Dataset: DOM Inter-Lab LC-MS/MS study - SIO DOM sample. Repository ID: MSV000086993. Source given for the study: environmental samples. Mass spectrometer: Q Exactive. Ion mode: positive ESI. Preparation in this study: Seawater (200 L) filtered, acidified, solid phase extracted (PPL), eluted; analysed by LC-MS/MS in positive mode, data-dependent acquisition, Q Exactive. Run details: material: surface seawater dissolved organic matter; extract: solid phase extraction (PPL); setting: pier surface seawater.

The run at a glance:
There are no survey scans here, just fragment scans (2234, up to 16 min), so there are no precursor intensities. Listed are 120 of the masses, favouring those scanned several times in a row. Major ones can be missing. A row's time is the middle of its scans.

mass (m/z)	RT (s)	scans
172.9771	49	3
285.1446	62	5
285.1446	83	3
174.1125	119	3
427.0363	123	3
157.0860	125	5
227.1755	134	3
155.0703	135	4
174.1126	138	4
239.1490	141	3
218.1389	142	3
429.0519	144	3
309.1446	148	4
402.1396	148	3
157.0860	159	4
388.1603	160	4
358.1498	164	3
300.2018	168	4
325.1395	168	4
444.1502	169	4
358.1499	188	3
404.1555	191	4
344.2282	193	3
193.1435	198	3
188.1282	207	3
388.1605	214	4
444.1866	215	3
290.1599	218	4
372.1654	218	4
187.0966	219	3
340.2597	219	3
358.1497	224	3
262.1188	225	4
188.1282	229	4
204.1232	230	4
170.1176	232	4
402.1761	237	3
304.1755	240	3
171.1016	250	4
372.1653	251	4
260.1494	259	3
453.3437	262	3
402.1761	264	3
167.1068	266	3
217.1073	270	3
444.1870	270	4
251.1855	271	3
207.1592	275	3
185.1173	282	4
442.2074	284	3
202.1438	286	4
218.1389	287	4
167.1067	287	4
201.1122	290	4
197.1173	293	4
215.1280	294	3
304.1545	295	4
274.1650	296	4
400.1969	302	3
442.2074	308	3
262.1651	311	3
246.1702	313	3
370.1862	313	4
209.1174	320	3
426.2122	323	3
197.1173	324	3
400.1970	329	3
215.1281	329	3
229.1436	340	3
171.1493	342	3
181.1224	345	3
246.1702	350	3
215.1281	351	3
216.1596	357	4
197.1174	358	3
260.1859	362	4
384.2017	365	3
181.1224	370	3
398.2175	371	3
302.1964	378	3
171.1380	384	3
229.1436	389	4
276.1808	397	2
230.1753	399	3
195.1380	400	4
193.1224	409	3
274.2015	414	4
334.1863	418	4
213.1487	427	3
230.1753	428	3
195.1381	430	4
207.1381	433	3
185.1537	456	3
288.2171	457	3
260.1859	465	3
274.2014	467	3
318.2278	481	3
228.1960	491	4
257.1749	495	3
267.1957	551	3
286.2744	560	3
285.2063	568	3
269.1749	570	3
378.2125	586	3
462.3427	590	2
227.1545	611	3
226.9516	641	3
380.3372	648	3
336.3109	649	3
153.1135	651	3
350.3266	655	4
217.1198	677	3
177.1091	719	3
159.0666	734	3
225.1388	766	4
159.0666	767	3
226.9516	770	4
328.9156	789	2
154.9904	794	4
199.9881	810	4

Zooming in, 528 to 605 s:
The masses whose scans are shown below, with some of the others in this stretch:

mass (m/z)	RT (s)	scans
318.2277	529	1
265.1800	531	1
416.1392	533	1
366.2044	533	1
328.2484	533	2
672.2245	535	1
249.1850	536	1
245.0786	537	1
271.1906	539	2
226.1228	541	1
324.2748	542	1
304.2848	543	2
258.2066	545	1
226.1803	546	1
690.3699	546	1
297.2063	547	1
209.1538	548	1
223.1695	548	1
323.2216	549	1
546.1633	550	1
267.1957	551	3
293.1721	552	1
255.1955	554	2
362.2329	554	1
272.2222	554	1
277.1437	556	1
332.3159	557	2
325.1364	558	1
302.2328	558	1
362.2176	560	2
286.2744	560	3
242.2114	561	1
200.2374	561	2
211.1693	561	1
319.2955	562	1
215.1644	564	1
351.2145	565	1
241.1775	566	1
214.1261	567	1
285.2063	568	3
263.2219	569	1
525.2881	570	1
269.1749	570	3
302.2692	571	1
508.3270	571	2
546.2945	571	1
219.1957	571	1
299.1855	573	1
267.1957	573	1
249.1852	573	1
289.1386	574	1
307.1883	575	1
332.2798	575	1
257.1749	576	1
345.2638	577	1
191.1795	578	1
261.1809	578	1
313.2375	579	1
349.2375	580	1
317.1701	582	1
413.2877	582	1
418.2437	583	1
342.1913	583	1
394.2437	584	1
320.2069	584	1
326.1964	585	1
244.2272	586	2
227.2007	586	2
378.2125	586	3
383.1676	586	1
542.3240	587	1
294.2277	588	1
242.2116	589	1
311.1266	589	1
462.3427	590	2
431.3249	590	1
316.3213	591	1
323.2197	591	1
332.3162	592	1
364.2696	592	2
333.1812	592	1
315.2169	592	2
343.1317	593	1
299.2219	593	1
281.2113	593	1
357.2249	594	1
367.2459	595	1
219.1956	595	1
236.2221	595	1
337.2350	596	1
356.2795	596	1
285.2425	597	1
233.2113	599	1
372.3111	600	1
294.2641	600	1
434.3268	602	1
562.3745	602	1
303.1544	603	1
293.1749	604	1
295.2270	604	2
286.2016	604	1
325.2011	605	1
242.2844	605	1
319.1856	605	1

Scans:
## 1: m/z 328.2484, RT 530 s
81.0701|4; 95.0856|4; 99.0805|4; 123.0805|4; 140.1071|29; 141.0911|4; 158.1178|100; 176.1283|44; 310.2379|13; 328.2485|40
Level 2: C18H33NO4 | [M+H]+ | CC(C)CC1NC(=O)CCCCCCCC(C)OC(=O)CC1O.
Annotated peaks: 123.0805 C8H11O+; 140.1071 C8H14NO+; 158.1178 C8H16NO2+; 176.1283 C8H18NO3+; 310.2379 C18H32NO3+ (H2O lost); 328.2485 C18H34NO4+ precursor

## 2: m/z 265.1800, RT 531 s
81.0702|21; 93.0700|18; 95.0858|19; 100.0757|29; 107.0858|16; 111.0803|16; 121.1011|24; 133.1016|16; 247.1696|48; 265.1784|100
Precursor loses H2O to 247.1696. By mass alone: 133.1016 C10H13+, 121.1011 C9H13+, 111.0803 C7H11O+, 107.0858 C8H11+, 100.0757 C5H10NO+, 95.0858 C7H11+, 93.0700 C7H9+, 81.0702 C6H9+. No formula scored well. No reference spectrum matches.

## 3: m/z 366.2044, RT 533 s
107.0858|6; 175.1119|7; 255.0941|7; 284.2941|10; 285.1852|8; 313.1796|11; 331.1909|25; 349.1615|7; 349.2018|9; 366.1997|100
Comes out with scan 1, and together they fit one molecule, C18H33NO4, as [M+H]+ there and [M+K]+ here. Without that clue: By mass alone: 107.0858 C8H11+. No formula scored well. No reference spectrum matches.

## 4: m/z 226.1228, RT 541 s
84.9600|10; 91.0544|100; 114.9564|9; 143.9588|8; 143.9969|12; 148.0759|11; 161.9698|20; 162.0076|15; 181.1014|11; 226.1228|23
Likely formula C15H15NO ([M+H]+, ion C15H16NO+). (p = 0.78).
Ranked candidates for C15H15NO [M+H]+: N-Benzyl-2-phenylacetamide, O=C(Cc1ccccc1)NCc1ccccc1 (35%); N,N-dibenzylformamide, O=CN(Cc1ccccc1)Cc1ccccc1 (4%); something else (61%)
Annotated peaks: 91.0544 C7H7+; 148.0759 C9H10NO+ (C6H6 lost); 181.1014 C14H13+ (CH3NO lost); 226.1228 C15H16NO+ precursor

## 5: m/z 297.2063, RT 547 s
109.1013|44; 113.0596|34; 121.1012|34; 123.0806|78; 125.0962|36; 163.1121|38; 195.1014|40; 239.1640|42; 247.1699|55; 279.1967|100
Ion formula C17H29O4+; adduct and structure open. A better scan would help confirm this. (p = 0.92).
Annotated peaks: 109.1013 C8H13+; 113.0596 C6H9O2+; 121.1012 C9H13+; 123.0806 C8H11O+; 125.0962 C8H13O+; 163.1121 C11H15O+; 195.1014 C11H15O3+; 239.1640 C14H23O3+ (C3H6O lost); 247.1699 C16H23O2+; 279.1967 C17H27O3+ (H2O lost)

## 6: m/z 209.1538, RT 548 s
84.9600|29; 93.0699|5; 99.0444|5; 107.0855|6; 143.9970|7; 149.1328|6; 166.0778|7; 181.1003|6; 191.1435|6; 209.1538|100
Ion formula C13H21O2+; adduct and structure open. (p = 1.00).
Annotated peaks: 93.0699 C7H9+; 99.0444 C5H7O2+; 107.0855 C8H11+; 149.1328 C11H17+ (C2H4O2 lost); 191.1435 C13H19O+ (H2O lost); 209.1538 C13H21O2+ precursor

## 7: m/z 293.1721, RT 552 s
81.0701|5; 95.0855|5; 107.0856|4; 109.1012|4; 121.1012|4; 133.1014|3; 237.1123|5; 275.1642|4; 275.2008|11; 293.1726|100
Best ion formula, uncertain: C15H26NaO4+. This ion alone may not settle the call. (p = 0.74).
Annotated peaks: 81.0701 C6H9+; 95.0855 C7H11+; 107.0856 C8H11+; 109.1012 C8H13+; 121.1012 C9H13+; 133.1014 C10H13+; 293.1726 C15H26NaO4+ precursor

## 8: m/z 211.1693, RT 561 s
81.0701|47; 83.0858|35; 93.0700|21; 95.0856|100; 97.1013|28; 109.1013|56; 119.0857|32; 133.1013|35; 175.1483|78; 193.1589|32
Probably FA 13:1;O, C13H24O3, as [M+H-H2O]+. (p = 0.72).
Annotated peaks: 81.0701 C6H9+; 83.0858 C6H11+; 93.0700 C7H9+; 95.0856 C7H11+; 97.1013 C7H13+; 109.1013 C8H13+; 133.1013 C10H13+; 175.1483 C13H19+ (2 H2O lost); 193.1589 C13H21O+ (H2O lost)

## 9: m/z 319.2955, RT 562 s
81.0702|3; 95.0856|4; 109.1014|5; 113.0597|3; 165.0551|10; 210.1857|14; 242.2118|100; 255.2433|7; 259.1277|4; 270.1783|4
Best ion formula, uncertain: C17H39N2O3+. This ion alone may not settle the call. (p = 0.70).
Annotated peaks: 95.0856 C7H11+; 109.1014 C8H13+; 242.2118 C14H28NO2+; 255.2433 C15H31N2O+

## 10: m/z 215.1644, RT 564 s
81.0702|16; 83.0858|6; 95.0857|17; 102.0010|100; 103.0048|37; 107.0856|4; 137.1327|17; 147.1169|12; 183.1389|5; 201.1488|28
Likely formula C12H22O3 ([M+H]+, ion C12H23O3+).

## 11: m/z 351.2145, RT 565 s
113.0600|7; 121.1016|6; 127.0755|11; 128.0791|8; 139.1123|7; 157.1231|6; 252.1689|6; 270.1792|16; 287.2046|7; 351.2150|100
Best ion formula, uncertain: C18H32NaO5+. This spectrum alone may not be enough to confirm it. (p = 0.63).
Annotated peaks: 113.0600 C6H9O2+; 121.1016 C9H13+; 127.0755 C7H11O2+; 139.1123 C9H15O+; 157.1231 C9H17O2+; 351.2150 C18H32NaO5+ precursor

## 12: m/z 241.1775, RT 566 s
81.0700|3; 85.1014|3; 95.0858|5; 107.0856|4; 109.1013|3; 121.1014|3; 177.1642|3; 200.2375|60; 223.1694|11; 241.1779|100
Ion formula C12H26NaO3+; adduct and structure open. This ion alone may not settle the call.

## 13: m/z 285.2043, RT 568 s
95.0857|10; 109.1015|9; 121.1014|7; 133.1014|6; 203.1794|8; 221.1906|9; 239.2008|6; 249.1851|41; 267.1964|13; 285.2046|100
Ion formula C14H30NaO4+; adduct and structure open. This ion alone may not settle the call.

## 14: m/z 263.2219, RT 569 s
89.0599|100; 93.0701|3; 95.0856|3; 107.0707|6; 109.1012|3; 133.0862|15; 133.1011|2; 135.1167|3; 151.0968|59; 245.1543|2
[M+H]+ of C14H30O4, probably 2-[2-(2-octoxyethoxy)ethoxy]ethanol, CCCCCCCCOCCOCCOCCO. (p = 0.76). Class: Organooxygen compounds.
Ranked candidates for C14H30O4 [M+H]+: 2-[2-(2-octoxyethoxy)ethoxy]ethanol, CCCCCCCCOCCOCCOCCO (76%); 2-[2-[2-(2-ethylhexoxy)ethoxy]ethoxy]ethanol, CCCCC(CC)COCCOCCOCCO (3%); something else (21%)
Annotated peaks: 107.0707 C4H11O3+ (*OCCOCCO); 151.0968 C6H15O4+ (*OCCOCCOCCO)

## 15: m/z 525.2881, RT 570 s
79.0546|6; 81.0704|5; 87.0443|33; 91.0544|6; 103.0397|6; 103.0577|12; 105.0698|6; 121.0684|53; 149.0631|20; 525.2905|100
Candidate ion formulas, none certain: C28H45O7S+ 0.85. The first would be C28H44O7S as [M+H]+. If C28H45O7S+: fragments: 149.0631 C6H13O2S+, 121.0684 C5H13OS+, 105.0698 C8H9+, 103.0577 C5H11S+, 103.0397 C4H7O3+, 91.0544 C7H7+, 87.0443 C4H7O2+, 81.0704 C6H9+, 79.0546 C6H7+. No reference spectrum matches.

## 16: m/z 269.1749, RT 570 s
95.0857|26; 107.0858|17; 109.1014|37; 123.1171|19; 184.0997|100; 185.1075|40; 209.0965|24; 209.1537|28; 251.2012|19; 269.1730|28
Ion formula C15H25O4+; adduct and structure open. (p = 0.99).
Annotated peaks: 95.0857 C7H11+; 107.0858 C8H11+; 109.1014 C8H13+; 123.1171 C9H15+; 209.1537 C13H21O2+ (C2H4O2 lost); 269.1730 C15H25O4+ precursor

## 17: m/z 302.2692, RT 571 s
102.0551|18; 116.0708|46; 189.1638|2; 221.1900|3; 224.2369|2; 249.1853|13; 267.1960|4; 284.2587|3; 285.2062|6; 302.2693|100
Tentatively CCCCCCCCCCCCCNC(C(=O)O)C(C)O or a related isomer (C17H35NO3, [M+H]+). (p = 0.67).
Annotated peaks: 102.0551 C4H8NO2+; 116.0708 C5H10NO2+; 189.1638 C14H21+; 221.1900 C15H25O+; 224.2369 C15H30N+ (C2H6O3 lost); 284.2587 C17H34NO2+ (H2O lost); 302.2693 C17H36NO3+ precursor

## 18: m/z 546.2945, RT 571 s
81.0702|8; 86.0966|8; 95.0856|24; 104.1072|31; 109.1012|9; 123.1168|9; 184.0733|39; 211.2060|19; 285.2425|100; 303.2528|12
Candidate ion formulas, none certain: C23H48NO11S+ 0.54; C27H45KN3O6+ 0.12. If C23H48NO11S+: peaks explained: 303.2528 C17H35O4+, 285.2425 C17H33O3+, 211.2060 C14H27O+, 123.1168 C9H15+, 109.1012 C8H13+, 95.0856 C7H11+, 81.0702 C6H9+. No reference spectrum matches.

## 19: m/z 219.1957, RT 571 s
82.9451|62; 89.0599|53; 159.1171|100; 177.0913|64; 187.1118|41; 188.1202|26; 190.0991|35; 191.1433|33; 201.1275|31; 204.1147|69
Best ion formula, uncertain: C12H27O3+.

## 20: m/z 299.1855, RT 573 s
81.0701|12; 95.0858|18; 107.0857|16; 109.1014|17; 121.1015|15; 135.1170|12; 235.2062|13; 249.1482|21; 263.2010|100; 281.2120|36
Ion formula C16H27O5+; adduct and structure open. This ion alone may not settle the call.

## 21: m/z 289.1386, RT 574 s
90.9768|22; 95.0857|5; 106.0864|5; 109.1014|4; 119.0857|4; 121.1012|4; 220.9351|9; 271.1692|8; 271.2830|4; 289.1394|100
By mass alone: 121.1012 C9H13+, 119.0857 C9H11+, 109.1014 C8H13+, 106.0864 C4H12NO2+, 95.0857 C7H11+. No formula scored well. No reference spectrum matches.

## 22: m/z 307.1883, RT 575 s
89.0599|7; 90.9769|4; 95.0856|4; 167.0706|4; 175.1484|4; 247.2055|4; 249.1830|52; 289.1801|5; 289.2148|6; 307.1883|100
Likely formula C16H28O4 ([M+Na]+, ion C16H28NaO4+). (p = 0.77).
Annotated peaks: 95.0856 C7H11+; 167.0706 C9H11O3+; 175.1484 C13H19+; 249.1830 C14H26NaO2+ (C2H2O2 lost); 307.1883 C16H28NaO4+ precursor

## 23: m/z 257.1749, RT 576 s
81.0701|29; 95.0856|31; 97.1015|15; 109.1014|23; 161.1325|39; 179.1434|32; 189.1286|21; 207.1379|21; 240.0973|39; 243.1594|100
A weak lead: FA 13:2;O2 methyl ester, C14H24O4, [M+H]+. (p = 0.54).
Annotated peaks: 81.0701 C6H9+; 95.0856 C7H11+; 97.1015 C7H13+; 109.1014 C8H13+; 161.1325 C12H17+; 179.1434 C12H19O+ (C2H6O3 lost); 189.1286 C13H17O+; 207.1379 C13H19O2+; 243.1594 C13H23O4+ (CH2 lost)

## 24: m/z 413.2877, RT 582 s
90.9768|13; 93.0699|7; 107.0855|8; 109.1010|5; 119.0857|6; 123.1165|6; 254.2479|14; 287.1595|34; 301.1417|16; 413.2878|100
By mass alone: 119.0857 C9H11+, 109.1010 C8H13+, 107.0855 C8H11+, 93.0699 C7H9+. No formula scored well. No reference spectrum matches.

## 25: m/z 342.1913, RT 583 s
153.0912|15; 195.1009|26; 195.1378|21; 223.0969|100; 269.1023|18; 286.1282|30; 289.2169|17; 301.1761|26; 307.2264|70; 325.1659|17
Ion formula C17H28NO6+; adduct and structure open. (p = 0.97).
Annotated peaks: 153.0912 C9H13O2+; 195.1009 C11H15O3+; 195.1378 C12H19O2+; 223.0969 C12H15O4+; 269.1023 C13H17O6+ (C4H11N lost); 286.1282 C13H20NO6+ (C4H8 lost); 325.1659 C17H25O6+ (NH3 lost)

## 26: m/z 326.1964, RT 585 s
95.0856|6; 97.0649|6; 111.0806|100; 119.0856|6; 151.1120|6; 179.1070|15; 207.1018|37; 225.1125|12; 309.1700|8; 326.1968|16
Best ion formula, uncertain: C17H28NO5+. (p = 0.88).
Annotated peaks: 95.0856 C7H11+; 97.0649 C6H9O+; 111.0806 C7H11O+; 119.0856 C9H11+; 151.1120 C10H15O+; 179.1070 C11H15O2+; 207.1018 C12H15O3+; 225.1125 C12H17O4+; 309.1700 C17H25O5+ (NH3 lost); 326.1968 C17H28NO5+ precursor

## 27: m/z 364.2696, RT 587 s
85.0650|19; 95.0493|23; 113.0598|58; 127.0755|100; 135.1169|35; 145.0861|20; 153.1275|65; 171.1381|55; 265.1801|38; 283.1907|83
Likely formula C18H34O6 ([M+NH4]+, ion C18H38NO6+). (p = 0.98).
Annotated peaks: 85.0650 C5H9O+; 95.0493 C6H7O+; 113.0598 C6H9O2+; 127.0755 C7H11O2+; 135.1169 C10H15+; 145.0861 C7H13O3+; 153.1275 C10H17O+; 171.1381 C10H19O2+; 265.1801 C16H25O3+; 283.1907 C16H27O4+

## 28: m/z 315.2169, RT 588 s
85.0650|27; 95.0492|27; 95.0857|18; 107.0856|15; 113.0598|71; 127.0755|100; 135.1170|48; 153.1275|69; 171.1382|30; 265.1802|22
Likely formula C17H30O5 ([M+H]+, ion C17H31O5+). (p = 0.71).
Annotated peaks: 85.0650 C5H9O+; 95.0492 C6H7O+; 95.0857 C7H11+; 107.0856 C8H11+; 113.0598 C6H9O2+; 127.0755 C7H11O2+; 135.1170 C10H15+; 153.1275 C10H17O+; 171.1382 C10H19O2+; 265.1802 C16H25O3+

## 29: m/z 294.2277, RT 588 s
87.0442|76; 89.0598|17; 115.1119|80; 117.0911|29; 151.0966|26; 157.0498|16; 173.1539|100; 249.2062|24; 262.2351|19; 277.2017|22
Likely formula C14H28O5 ([M+NH4]+, ion C14H32NO5+). (p = 0.93).
Ranked candidates for C14H28O5 [M+NH4]+: 2-[2-(2-butoxypropoxy)propoxy]propyl formate, CCCCOC(C)COC(C)COC(C)COC=O (9%); CCCCOCC(C)OCC(C)OCC(C)OC=O (in silico) (7%); CCCCOCCCOCCCOCCCOC=O (in silico) (3%); 2-[2-(2-butan-2-yloxypropoxy)propoxy]propyl formate, CCC(C)OC(C)COC(C)COC(C)COC=O (3%); something else (78%)
Annotated peaks: 87.0442 C4H7O2+; 89.0598 C4H9O2+; 115.1119 C7H15O+; 117.0911 C6H13O2+; 151.0966 C6H15O4+; 173.1539 C10H21O2+; 249.2062 C13H29O4+ (CH3NO lost); 277.2017 C14H29O5+ (NH3 lost)

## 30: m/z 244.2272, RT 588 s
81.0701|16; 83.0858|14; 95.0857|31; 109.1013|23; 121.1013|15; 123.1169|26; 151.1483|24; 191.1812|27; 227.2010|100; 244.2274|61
Ion formula C14H30NO2+; adduct and structure open. (p = 1.00).
Annotated peaks: 81.0701 C6H9+; 83.0858 C6H11+; 95.0857 C7H11+; 109.1013 C8H13+; 121.1013 C9H13+; 123.1169 C9H15+; 151.1483 C11H19+; 227.2010 C14H27O2+ (NH3 lost); 244.2274 C14H30NO2+ precursor

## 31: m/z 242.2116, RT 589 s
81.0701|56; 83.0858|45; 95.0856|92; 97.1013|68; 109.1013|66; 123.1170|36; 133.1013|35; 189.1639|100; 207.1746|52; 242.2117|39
Ion formula C14H28NO2+; adduct and structure open. (p = 1.00).
Annotated peaks: 81.0701 C6H9+; 83.0858 C6H11+; 95.0856 C7H11+; 97.1013 C7H13+; 109.1013 C8H13+; 123.1170 C9H15+; 133.1013 C10H13+; 189.1639 C14H21+ (2 H2O + NH3 lost); 207.1746 C14H23O+ (H2O + NH3 lost); 242.2117 C14H28NO2+ precursor

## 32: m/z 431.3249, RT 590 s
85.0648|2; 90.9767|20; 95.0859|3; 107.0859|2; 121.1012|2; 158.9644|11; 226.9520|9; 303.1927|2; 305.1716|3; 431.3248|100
By mass alone: 121.1012 C9H13+, 107.0859 C8H11+, 95.0859 C7H11+, 85.0648 C5H9O+. No formula scored well. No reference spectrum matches.

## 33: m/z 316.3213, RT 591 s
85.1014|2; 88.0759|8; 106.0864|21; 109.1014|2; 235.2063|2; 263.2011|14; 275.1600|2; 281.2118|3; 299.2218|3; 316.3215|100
Ion formula C19H42NO2+; adduct and structure open. (p = 0.91).
Annotated peaks: 85.1014 C6H13+; 109.1014 C8H13+; 316.3215 C19H42NO2+ precursor

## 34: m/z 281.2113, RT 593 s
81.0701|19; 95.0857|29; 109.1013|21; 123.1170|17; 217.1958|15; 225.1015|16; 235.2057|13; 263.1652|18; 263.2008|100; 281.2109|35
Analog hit: FA 18:2;O | [M+H]+ | delta -16.0313 | -CH4. So [M+H]+ of C17H28O3. The formula is firmer than the structure.
Annotated peaks: 81.0701 C6H9+; 95.0857 C7H11+; 109.1013 C8H13+; 123.1170 C9H15+; 217.1958 C16H25+ (CH2O2 + H2O lost); 235.2057 C16H27O+ (CH2O2 lost); 263.2008 C17H27O2+ (H2O lost); 281.2109 C17H29O3+ precursor

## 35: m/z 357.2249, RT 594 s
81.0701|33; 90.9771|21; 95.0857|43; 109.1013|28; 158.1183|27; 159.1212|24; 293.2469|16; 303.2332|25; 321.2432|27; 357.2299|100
By mass alone: 109.1013 C8H13+, 95.0857 C7H11+, 81.0701 C6H9+. No formula scored well. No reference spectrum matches.

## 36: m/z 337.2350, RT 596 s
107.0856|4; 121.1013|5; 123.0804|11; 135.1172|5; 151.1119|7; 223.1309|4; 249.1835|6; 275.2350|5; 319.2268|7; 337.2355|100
Best ion formula, uncertain: C18H34NaO4+. (p = 0.58).
Annotated peaks: 107.0856 C8H11+; 121.1013 C9H13+; 123.0804 C8H11O+; 135.1172 C10H15+; 151.1119 C10H15O+; 223.1309 C11H20NaO3+; 249.1835 C14H26NaO2+ (C4H8O2 lost); 275.2350 C17H32NaO+ (CH2O3 lost); 337.2355 C18H34NaO4+ precursor

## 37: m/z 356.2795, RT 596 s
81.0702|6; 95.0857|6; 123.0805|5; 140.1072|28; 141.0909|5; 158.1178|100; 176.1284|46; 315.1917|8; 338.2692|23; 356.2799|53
Level 3: related to the [M+H]+ ion of a known compound, CC(C)CC1NC(=O)CCCCCCCC(C)OC(=O)CC1O, with +C2H4 (+28.0313 Da). Likely C20H37NO4, observed as [M+H]+. The scaffold is a hypothesis.
Annotated peaks: 123.0805 C8H11O+; 140.1072 C8H14NO+; 158.1178 C8H16NO2+; 176.1284 C8H18NO3+; 338.2692 C20H36NO3+ (H2O lost); 356.2799 C20H38NO4+ precursor

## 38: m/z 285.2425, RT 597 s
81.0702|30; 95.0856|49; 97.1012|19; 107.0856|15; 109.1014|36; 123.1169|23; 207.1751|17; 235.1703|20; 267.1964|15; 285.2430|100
Ion formula C17H33O3+; adduct and structure open. (p = 1.00).
Annotated peaks: 81.0702 C6H9+; 95.0856 C7H11+; 97.1012 C7H13+; 107.0856 C8H11+; 109.1014 C8H13+; 123.1169 C9H15+; 207.1751 C14H23O+; 285.2430 C17H33O3+ precursor

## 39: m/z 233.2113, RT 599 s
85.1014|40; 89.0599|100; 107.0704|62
Likely formula C13H28O3 ([M+H]+, ion C13H29O3+). (p = 0.99).
Ranked candidates for C13H28O3 [M+H]+: 2-(2-nonoxyethoxy)ethanol, CCCCCCCCCOCCOCCO (27%); 2-[2-(7-methyloctoxy)ethoxy]ethanol, CC(C)CCCCCCOCCOCCO (10%); something else (63%)
Annotated peaks: 85.1014 C6H13+; 107.0704 C4H11O3+

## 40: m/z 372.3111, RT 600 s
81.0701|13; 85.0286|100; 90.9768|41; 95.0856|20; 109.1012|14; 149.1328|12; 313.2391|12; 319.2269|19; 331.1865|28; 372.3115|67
Best ion formula, uncertain: C21H42NO4+. (p = 0.82).
Annotated peaks: 81.0701 C6H9+; 85.0286 C4H5O2+; 95.0856 C7H11+; 109.1012 C8H13+; 149.1328 C11H17+; 372.3115 C21H42NO4+ precursor

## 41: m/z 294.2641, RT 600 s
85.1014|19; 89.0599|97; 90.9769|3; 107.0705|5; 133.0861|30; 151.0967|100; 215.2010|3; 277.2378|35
Likely formula C15H32O4 ([M+NH4]+, ion C15H36NO4+). (p = 0.99). Class: Organooxygen compounds.
Ranked candidates for C15H32O4 [M+NH4]+: 2-[2-(2-nonoxyethoxy)ethoxy]ethanol, CCCCCCCCCOCCOCCOCCO (45%); 2-[2-[2-(7-methyloctoxy)ethoxy]ethoxy]ethanol, CC(C)CCCCCCOCCOCCOCCO (4%); something else (51%)
Annotated peaks: 85.1014 C6H13+; 107.0705 C4H11O3+; 151.0967 C6H15O4+; 277.2378 C15H33O4+ (NH3 lost)

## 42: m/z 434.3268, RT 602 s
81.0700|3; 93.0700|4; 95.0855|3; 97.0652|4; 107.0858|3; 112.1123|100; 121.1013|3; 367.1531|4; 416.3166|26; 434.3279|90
Ion formula C26H44NO4+; adduct and structure open. (p = 1.00). Class: Steroids and steroid derivatives.
Annotated peaks: 93.0700 C7H9+; 97.0652 C6H9O+; 112.1123 C7H14N+; 416.3166 C26H42NO3+ (H2O lost); 434.3279 C26H44NO4+ precursor

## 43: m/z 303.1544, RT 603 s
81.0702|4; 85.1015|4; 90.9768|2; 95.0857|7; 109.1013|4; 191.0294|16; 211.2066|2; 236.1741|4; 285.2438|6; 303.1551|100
By mass alone: 109.1013 C8H13+, 95.0857 C7H11+, 85.1015 C6H13+, 81.0702 C6H9+. No formula scored well. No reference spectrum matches.

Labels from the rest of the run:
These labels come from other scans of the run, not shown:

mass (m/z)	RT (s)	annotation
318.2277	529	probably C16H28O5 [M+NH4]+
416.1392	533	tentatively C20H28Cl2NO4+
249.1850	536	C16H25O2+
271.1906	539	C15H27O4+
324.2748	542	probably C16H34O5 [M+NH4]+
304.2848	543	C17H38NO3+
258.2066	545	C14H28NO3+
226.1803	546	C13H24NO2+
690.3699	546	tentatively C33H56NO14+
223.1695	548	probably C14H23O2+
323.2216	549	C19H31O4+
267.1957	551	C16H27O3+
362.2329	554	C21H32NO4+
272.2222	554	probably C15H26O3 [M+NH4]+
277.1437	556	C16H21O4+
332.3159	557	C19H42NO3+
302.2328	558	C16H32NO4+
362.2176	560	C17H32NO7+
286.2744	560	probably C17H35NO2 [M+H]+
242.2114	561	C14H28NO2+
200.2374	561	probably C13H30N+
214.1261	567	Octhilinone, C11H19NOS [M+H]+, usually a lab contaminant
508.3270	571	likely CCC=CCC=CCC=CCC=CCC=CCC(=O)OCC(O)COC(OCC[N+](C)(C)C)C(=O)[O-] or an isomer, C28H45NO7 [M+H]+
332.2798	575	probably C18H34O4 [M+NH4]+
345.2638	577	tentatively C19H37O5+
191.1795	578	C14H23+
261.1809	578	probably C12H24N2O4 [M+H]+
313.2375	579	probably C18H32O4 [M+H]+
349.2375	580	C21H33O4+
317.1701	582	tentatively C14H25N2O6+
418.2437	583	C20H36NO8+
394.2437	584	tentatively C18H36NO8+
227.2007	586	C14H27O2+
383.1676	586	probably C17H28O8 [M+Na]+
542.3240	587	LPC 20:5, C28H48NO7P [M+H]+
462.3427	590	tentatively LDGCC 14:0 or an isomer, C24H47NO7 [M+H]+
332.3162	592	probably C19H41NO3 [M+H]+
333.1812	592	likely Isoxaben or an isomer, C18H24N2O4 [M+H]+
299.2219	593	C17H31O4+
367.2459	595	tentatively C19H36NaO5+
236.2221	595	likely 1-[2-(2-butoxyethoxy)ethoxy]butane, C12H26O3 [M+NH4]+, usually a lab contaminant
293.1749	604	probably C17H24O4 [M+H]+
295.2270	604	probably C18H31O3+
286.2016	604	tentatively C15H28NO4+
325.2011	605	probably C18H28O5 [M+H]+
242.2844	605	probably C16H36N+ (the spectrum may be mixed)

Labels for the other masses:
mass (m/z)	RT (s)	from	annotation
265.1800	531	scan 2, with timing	probably [M+H-2H2O]+ of the molecule that gives 318.2277 (C16H28O5)
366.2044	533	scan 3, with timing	probably [M+K]+ of the molecule that gives 328.2484 (putatively CC(C)CC1NC(=O)CCCCCCCC(C)OC(=O)CC1O)
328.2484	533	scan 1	putatively CC(C)CC1NC(=O)CCCCCCCC(C)OC(=O)CC1O, C18H33NO4 [M+H]+
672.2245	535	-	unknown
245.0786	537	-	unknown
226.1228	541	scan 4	probably C15H15NO [M+H]+
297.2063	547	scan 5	probably C17H29O4+
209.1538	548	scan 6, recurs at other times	C13H21O2+ (perhaps background, or a peak's tail)
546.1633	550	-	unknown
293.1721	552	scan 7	tentatively C15H26NaO4+
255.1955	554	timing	probably [M+H]+ of the molecule that gives 272.2222 (C15H26O3)
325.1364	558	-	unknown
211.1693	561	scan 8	likely FA 13:1;O, C13H24O3 [M+H-H2O]+
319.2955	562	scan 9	tentatively C17H39N2O3+
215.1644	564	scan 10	probably C12H22O3 [M+H]+
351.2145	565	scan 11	tentatively C18H32NaO5+
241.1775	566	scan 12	probably C12H26NaO3+
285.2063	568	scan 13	probably C14H30NaO4+
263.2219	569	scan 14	likely 2-[2-(2-octoxyethoxy)ethoxy]ethanol, C14H30O4 [M+H]+, usually a lab contaminant
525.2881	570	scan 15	unknown
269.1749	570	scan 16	C15H25O4+
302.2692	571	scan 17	tentatively CCCCCCCCCCCCCNC(C(=O)O)C(C)O or an isomer, C17H35NO3 [M+H]+
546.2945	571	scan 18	unknown
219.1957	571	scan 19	tentatively C12H27O3+
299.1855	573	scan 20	probably C16H27O5+
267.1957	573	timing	probably [M+H-H2O]+ of the molecule that gives 307.1883 (C16H28O4)
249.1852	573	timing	probably [M+H-2H2O]+ of the molecule that gives 307.1883 (C16H28O4)
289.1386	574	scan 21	unknown
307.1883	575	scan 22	probably C16H28O4 [M+Na]+
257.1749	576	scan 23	tentatively FA 13:2;O2 methyl ester, C14H24O4 [M+H]+
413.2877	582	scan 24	unknown
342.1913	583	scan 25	C17H28NO6+
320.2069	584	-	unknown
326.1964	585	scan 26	tentatively C17H28NO5+
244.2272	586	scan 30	C14H30NO2+
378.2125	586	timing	probably [M+NH4]+ of the molecule that gives 383.1676 (C17H28O8)
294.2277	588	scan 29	probably C14H28O5 [M+NH4]+
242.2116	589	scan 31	C14H28NO2+
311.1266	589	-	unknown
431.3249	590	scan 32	unknown
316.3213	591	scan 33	C19H42NO2+
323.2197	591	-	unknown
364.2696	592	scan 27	probably C18H34O6 [M+NH4]+
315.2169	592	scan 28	probably C17H30O5 [M+H]+
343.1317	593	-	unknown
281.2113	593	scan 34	probably C17H28O3 [M+H]+
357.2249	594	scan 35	unknown
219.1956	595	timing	probably [M+H]+ of the molecule that gives 236.2221 (likely 1-[2-(2-butoxyethoxy)ethoxy]butane), usually a lab contaminant
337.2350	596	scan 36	tentatively C18H34NaO4+
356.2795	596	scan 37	probably C20H37NO4 [M+H]+
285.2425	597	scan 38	C17H33O3+
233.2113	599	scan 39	probably C13H28O3 [M+H]+
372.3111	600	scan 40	tentatively C21H42NO4+
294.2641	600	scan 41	probably C15H32O4 [M+NH4]+
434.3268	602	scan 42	C26H44NO4+
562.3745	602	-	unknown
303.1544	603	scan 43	unknown
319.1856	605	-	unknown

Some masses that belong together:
- At 529 s, 2 masses probably come from one molecule, C16H28O5: 318.2277 [M+NH4]+ and 265.1800 [M+H-2H2O]+.
- At 533 s, 2 masses probably come from one molecule, putatively CC(C)CC1NC(=O)CCCCCCCC(C)OC(=O)CC1O (C18H33NO4): 328.2484 [M+H]+ and 366.2044 [M+K]+.
- At 554 s, 2 masses probably come from one molecule, C15H26O3: 272.2222 [M+NH4]+ and 255.1955 [M+H]+.
- At 575 s, 3 masses probably come from one molecule, C16H28O4: 307.1883 [M+Na]+, 267.1957 [M+H-H2O]+ and 249.1852 [M+H-2H2O]+.
- At 586 s, 2 masses probably come from one molecule, C17H28O8: 383.1676 [M+Na]+ and 378.2125 [M+NH4]+.
- At 595 s, 2 masses probably come from one molecule, likely 1-[2-(2-butoxyethoxy)ethoxy]butane (C12H26O3), usually a lab contaminant: 236.2221 [M+NH4]+ and 219.1956 [M+H]+.